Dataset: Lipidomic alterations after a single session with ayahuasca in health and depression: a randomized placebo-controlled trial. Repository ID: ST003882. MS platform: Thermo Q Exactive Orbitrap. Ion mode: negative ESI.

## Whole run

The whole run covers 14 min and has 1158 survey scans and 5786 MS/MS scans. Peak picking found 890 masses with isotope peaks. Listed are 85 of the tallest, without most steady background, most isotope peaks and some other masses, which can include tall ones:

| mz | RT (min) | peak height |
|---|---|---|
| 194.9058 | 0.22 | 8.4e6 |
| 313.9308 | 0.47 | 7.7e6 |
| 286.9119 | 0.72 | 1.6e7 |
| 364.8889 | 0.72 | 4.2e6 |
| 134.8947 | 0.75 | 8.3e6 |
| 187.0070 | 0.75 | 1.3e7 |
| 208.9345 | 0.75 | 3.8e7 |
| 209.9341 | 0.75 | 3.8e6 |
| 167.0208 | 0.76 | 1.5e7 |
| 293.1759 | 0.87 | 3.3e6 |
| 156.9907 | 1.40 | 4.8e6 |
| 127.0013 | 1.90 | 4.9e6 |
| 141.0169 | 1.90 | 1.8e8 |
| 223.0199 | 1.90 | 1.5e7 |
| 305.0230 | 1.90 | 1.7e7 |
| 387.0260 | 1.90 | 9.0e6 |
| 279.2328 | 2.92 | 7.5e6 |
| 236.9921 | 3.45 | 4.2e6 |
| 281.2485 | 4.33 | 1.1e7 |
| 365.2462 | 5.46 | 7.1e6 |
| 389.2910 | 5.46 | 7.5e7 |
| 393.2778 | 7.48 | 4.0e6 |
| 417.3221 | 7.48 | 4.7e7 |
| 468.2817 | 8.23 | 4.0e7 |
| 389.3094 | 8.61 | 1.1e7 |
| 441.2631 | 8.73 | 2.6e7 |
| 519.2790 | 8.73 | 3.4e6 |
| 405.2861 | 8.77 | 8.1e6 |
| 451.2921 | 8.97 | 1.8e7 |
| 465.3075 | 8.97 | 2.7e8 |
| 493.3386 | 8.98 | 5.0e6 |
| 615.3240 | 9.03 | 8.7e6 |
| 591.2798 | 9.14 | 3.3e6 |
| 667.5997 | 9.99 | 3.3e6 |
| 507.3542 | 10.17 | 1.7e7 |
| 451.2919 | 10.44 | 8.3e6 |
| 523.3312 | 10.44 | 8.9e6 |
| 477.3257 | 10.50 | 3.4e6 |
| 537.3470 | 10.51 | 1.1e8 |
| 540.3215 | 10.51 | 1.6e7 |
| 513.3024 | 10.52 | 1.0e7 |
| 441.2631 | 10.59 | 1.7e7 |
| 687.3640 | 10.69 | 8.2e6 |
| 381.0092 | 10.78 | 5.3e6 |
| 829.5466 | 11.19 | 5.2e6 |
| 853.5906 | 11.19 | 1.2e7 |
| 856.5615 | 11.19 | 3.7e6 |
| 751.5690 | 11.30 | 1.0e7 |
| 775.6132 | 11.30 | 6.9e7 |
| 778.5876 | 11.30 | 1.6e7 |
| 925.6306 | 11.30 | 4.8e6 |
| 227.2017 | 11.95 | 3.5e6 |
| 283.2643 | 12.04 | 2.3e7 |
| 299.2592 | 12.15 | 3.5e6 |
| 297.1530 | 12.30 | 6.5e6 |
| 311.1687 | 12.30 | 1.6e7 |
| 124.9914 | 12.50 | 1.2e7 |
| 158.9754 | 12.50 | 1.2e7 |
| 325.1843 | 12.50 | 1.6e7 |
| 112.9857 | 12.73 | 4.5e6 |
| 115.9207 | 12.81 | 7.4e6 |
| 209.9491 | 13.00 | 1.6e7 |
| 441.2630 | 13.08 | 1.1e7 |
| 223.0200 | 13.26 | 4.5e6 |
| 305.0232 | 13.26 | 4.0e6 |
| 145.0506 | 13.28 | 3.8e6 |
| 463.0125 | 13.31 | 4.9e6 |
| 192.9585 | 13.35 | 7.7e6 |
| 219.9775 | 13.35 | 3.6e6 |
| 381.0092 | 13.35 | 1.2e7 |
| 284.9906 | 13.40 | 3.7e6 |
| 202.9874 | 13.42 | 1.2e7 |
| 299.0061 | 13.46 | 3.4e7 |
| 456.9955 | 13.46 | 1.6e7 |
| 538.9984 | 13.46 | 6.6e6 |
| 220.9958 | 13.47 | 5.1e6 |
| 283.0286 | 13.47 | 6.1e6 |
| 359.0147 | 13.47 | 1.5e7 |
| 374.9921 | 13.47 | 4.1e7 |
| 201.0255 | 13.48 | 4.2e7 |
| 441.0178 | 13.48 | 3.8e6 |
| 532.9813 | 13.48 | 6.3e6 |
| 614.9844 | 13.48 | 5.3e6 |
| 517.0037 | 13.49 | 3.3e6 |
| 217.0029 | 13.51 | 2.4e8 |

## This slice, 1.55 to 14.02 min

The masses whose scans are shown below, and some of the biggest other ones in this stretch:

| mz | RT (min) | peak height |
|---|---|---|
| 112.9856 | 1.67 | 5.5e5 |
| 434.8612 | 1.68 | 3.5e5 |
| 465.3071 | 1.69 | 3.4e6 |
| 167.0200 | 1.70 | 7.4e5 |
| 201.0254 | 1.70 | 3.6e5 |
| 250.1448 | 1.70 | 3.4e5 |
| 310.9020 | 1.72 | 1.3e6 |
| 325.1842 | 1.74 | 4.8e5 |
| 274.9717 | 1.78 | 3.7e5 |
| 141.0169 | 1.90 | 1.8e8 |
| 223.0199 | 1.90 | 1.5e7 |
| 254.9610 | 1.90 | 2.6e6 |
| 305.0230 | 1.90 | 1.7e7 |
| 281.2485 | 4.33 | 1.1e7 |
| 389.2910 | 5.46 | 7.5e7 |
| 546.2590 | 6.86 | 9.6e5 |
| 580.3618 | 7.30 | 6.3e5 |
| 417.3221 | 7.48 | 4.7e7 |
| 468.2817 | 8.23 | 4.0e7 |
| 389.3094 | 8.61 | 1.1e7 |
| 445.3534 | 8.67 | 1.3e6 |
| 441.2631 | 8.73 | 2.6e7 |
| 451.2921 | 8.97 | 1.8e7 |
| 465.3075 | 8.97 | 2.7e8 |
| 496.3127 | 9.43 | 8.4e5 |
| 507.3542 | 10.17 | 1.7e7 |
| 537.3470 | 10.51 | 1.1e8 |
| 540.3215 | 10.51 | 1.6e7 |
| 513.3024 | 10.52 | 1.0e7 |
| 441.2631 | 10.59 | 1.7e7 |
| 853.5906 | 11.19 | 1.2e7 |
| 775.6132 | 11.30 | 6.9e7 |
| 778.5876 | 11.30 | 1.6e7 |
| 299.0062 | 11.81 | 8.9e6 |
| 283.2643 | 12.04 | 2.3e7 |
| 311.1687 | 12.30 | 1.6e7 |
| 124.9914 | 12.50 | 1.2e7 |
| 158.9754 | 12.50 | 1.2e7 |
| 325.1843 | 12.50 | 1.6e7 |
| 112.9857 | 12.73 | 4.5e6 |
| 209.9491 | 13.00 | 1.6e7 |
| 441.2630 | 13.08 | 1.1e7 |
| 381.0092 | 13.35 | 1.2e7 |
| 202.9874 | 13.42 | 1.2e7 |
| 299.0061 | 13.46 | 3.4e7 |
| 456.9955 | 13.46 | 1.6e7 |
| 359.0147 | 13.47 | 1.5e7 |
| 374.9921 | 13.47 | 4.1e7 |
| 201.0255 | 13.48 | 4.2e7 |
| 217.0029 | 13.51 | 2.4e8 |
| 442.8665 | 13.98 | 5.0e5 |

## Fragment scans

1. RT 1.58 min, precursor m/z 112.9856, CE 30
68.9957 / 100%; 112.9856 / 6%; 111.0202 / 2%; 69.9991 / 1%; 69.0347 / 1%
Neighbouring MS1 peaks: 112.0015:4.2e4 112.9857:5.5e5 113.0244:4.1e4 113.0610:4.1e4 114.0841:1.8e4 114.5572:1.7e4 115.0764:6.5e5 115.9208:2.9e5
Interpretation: Precursor loses CO2 to 68.9957. [M-H]- of C2HF3O2; best candidate, uncertain: Trifluoroacetic acid, O=C(O)C(F)(F)F. Likely class: Carboxylic acids and derivatives.
Ranked candidates for C2HF3O2 [M-H]-:
  Trifluoroacetic acid, O=C(O)C(F)(F)F 0.69
  something else 0.31

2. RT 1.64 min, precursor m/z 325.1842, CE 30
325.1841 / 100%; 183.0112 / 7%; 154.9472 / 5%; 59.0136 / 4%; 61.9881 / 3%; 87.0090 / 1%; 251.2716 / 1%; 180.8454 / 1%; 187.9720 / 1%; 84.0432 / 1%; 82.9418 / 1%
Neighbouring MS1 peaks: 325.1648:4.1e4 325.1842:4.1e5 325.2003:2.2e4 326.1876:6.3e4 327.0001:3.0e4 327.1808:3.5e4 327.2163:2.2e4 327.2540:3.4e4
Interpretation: Ion formula probably C18H29O3S-.

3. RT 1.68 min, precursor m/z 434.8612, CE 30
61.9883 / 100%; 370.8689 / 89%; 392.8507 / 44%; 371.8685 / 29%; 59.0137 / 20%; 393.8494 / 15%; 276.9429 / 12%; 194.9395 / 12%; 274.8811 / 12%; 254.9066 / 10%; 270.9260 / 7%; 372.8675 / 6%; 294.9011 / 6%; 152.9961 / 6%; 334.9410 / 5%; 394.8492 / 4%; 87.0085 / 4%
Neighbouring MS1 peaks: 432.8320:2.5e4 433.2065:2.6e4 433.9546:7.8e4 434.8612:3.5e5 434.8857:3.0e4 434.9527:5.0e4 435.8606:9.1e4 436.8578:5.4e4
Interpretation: Likely inorganic or metal-containing ion.

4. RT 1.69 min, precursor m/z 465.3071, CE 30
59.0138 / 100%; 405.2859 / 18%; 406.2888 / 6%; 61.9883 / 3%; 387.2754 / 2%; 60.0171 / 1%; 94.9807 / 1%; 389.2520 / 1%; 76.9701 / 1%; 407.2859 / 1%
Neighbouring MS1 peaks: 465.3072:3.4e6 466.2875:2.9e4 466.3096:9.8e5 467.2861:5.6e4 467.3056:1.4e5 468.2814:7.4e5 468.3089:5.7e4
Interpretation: Precursor loses C2H4O2 to 405.2859. By mass alone: 59.0138 C2H3O2-. Candidate ion formulas, none certain: C23H45O9- 0.82.

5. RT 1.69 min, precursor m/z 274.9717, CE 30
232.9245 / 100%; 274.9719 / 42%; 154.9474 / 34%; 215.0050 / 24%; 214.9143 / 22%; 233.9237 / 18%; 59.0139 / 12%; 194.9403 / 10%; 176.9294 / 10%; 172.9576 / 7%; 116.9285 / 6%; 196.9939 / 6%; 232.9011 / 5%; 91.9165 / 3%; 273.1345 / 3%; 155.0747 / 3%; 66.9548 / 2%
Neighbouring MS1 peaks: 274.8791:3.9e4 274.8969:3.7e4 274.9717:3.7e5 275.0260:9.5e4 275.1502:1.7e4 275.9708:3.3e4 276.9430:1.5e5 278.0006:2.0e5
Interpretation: Likely inorganic or metal-containing ion.

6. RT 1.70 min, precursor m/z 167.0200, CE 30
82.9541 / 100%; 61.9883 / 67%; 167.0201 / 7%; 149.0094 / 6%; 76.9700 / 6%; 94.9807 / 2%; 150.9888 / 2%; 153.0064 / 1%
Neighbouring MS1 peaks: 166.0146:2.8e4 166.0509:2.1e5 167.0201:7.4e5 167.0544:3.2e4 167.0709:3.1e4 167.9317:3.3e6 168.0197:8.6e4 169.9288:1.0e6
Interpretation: Probably not a sample metabolite as such: magnesium adduct ion, MgC3H10NO3Cl-.

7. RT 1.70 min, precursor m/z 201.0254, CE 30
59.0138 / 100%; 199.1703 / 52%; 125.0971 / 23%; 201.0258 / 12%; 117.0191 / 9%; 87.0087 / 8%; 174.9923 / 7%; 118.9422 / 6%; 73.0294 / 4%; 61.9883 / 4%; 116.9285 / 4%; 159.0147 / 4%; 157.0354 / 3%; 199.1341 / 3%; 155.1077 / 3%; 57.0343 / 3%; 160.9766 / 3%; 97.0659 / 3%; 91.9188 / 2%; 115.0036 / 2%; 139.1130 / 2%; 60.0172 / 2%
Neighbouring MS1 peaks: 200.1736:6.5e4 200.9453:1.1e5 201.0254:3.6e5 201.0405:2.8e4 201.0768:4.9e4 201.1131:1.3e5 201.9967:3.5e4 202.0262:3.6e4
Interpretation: Not annotated.

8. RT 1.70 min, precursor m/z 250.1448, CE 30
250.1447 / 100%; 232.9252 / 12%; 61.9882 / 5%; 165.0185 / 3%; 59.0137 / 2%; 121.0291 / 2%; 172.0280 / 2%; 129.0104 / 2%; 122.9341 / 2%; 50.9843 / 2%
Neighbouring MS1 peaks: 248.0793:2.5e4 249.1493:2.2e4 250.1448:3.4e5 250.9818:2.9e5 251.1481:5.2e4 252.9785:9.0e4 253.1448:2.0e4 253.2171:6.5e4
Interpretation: Ion formula probably C14H20NO3-.

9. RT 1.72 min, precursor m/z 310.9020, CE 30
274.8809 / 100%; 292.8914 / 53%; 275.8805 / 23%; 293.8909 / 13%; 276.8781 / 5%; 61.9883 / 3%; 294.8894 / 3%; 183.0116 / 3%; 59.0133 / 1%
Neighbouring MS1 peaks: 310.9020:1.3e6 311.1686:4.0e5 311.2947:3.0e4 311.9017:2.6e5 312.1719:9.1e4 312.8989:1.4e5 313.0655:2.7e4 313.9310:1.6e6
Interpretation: Likely inorganic or metal-containing ion.

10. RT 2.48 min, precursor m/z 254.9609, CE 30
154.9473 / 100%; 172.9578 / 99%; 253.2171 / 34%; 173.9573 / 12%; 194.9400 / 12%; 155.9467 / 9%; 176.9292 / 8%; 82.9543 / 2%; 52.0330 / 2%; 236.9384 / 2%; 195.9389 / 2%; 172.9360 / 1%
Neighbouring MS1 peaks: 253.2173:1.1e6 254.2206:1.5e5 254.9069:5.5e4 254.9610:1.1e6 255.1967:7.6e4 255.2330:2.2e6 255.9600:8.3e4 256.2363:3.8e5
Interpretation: Likely inorganic or metal-containing ion. The spectrum may be mixed.

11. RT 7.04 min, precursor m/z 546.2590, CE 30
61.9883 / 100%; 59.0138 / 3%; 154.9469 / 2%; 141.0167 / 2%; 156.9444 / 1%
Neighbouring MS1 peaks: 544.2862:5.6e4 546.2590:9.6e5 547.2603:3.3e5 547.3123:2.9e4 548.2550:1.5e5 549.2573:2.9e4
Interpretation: Candidate ion formulas, none certain: C22H44NO12S- 0.82.

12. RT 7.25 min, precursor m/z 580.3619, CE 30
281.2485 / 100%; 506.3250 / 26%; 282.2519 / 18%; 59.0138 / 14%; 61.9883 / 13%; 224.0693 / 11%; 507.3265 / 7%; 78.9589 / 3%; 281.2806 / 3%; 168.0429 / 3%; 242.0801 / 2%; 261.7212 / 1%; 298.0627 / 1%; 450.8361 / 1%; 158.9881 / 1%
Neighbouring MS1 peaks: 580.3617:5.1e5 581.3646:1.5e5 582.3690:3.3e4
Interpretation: The ion is C28H55NO9P-. Likely class: Glycerophospholipids.

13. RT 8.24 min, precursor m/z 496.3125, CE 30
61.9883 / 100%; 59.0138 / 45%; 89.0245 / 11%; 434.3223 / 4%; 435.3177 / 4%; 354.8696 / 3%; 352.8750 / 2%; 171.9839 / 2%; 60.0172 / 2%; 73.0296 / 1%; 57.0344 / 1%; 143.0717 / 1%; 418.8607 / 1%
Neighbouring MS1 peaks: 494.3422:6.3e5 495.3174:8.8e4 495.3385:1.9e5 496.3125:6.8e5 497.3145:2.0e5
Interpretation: Level 4: C23H46NO10-.

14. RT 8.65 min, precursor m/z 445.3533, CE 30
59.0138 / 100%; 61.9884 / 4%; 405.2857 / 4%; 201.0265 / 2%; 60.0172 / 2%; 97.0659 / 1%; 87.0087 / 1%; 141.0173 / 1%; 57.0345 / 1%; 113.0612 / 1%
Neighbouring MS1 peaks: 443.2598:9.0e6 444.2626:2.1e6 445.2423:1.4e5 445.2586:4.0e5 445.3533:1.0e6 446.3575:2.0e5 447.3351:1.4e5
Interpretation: Formula only (level 4): ion C25H49O6-; adduct uncertain.

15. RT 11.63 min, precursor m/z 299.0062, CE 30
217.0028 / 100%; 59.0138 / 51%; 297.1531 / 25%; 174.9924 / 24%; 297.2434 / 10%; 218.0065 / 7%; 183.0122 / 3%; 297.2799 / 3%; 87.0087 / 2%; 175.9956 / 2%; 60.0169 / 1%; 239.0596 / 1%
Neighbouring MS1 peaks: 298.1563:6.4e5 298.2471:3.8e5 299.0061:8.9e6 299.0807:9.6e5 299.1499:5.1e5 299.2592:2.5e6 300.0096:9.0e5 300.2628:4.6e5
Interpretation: By mass alone: 59.0138 C2H3O2-. Candidate ion formulas, none certain: C9H4FN4O7- 0.12.

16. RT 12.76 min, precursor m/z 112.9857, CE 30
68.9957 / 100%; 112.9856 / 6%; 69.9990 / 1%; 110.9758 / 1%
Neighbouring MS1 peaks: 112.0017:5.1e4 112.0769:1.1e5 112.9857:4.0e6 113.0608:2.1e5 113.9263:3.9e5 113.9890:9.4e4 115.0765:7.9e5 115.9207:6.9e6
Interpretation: C2F3O2-; most likely C2HF3O2 as [M-H]-. No structure assigned. Likely class: Carboxylic acids and derivatives.
Ranked candidates for C2HF3O2 [M-H]-:
  Trifluoroacetic acid, O=C(O)C(F)(F)F 0.48
  2,2-difluoro-2-hydroxyacetyl fluoride, O=C(F)C(O)(F)F 0.10
  difluoromethyl carbonofluoridate, O=C(F)OC(F)F 0.05
  something else 0.37

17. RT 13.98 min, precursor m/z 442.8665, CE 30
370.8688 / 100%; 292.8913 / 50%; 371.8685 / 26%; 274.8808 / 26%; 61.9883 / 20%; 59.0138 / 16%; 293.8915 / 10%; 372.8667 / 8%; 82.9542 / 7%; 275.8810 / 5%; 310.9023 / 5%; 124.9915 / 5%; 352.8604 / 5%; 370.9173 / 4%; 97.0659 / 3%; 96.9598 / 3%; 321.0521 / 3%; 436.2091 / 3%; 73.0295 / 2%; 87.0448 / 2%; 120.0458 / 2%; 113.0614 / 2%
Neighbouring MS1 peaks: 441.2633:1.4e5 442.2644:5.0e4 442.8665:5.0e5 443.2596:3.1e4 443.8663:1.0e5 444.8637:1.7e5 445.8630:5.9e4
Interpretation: Likely inorganic or metal-containing ion.

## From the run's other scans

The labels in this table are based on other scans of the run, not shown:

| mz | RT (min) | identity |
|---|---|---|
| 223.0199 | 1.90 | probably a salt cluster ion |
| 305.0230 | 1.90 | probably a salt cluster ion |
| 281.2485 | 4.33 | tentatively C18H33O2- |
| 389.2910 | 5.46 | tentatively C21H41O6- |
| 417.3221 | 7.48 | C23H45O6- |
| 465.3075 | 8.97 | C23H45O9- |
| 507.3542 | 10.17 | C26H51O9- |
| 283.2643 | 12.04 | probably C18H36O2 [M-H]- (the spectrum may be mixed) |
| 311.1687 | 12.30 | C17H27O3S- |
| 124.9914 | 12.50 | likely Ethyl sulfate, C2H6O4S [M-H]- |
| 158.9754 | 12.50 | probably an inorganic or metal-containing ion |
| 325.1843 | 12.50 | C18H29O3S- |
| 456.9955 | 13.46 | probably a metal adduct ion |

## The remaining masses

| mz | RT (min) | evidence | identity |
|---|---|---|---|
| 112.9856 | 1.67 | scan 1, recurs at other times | tentatively Trifluoroacetic acid, C2HF3O2 [M-H]-, usually a lab contaminant (perhaps background, or a peak's tail) |
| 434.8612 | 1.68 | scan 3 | probably an inorganic or metal-containing ion |
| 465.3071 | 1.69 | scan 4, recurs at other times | not assigned (perhaps background, or a peak's tail) |
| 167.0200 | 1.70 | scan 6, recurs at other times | probably a magnesium adduct ion (perhaps background, or a peak's tail) |
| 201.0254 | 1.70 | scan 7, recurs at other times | not assigned (perhaps background, or a peak's tail) |
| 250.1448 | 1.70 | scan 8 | tentatively C14H20NO3- |
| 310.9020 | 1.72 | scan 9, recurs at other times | probably an inorganic or metal-containing ion (perhaps background, or a peak's tail) |
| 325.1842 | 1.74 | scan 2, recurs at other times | tentatively C18H29O3S- (perhaps background, or a peak's tail) |
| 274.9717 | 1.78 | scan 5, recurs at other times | probably an inorganic or metal-containing ion (perhaps background, or a peak's tail) |
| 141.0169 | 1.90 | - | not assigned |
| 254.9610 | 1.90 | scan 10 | probably an inorganic or metal-containing ion |
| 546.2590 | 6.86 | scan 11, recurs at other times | not assigned (perhaps background, or a peak's tail) |
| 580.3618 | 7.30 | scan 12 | C28H55NO9P- |
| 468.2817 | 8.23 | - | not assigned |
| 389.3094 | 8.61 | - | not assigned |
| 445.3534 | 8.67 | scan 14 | C25H49O6- |
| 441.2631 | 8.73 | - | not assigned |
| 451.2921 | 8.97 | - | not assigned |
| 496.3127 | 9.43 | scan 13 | C23H46NO10- |
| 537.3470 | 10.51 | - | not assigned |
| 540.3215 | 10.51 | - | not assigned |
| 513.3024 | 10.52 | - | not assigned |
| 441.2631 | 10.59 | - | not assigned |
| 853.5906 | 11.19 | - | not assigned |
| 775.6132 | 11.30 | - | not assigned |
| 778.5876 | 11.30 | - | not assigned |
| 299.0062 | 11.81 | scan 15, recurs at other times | not assigned (perhaps background, or a peak's tail) |
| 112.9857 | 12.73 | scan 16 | probably C2HF3O2 [M-H]- |
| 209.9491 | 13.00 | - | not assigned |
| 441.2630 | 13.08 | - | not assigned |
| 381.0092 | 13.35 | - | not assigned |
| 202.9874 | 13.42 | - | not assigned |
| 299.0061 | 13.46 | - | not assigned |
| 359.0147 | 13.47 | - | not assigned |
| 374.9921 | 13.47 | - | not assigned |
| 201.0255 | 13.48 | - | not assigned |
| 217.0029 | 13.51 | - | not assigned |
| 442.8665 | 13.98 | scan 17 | probably an inorganic or metal-containing ion |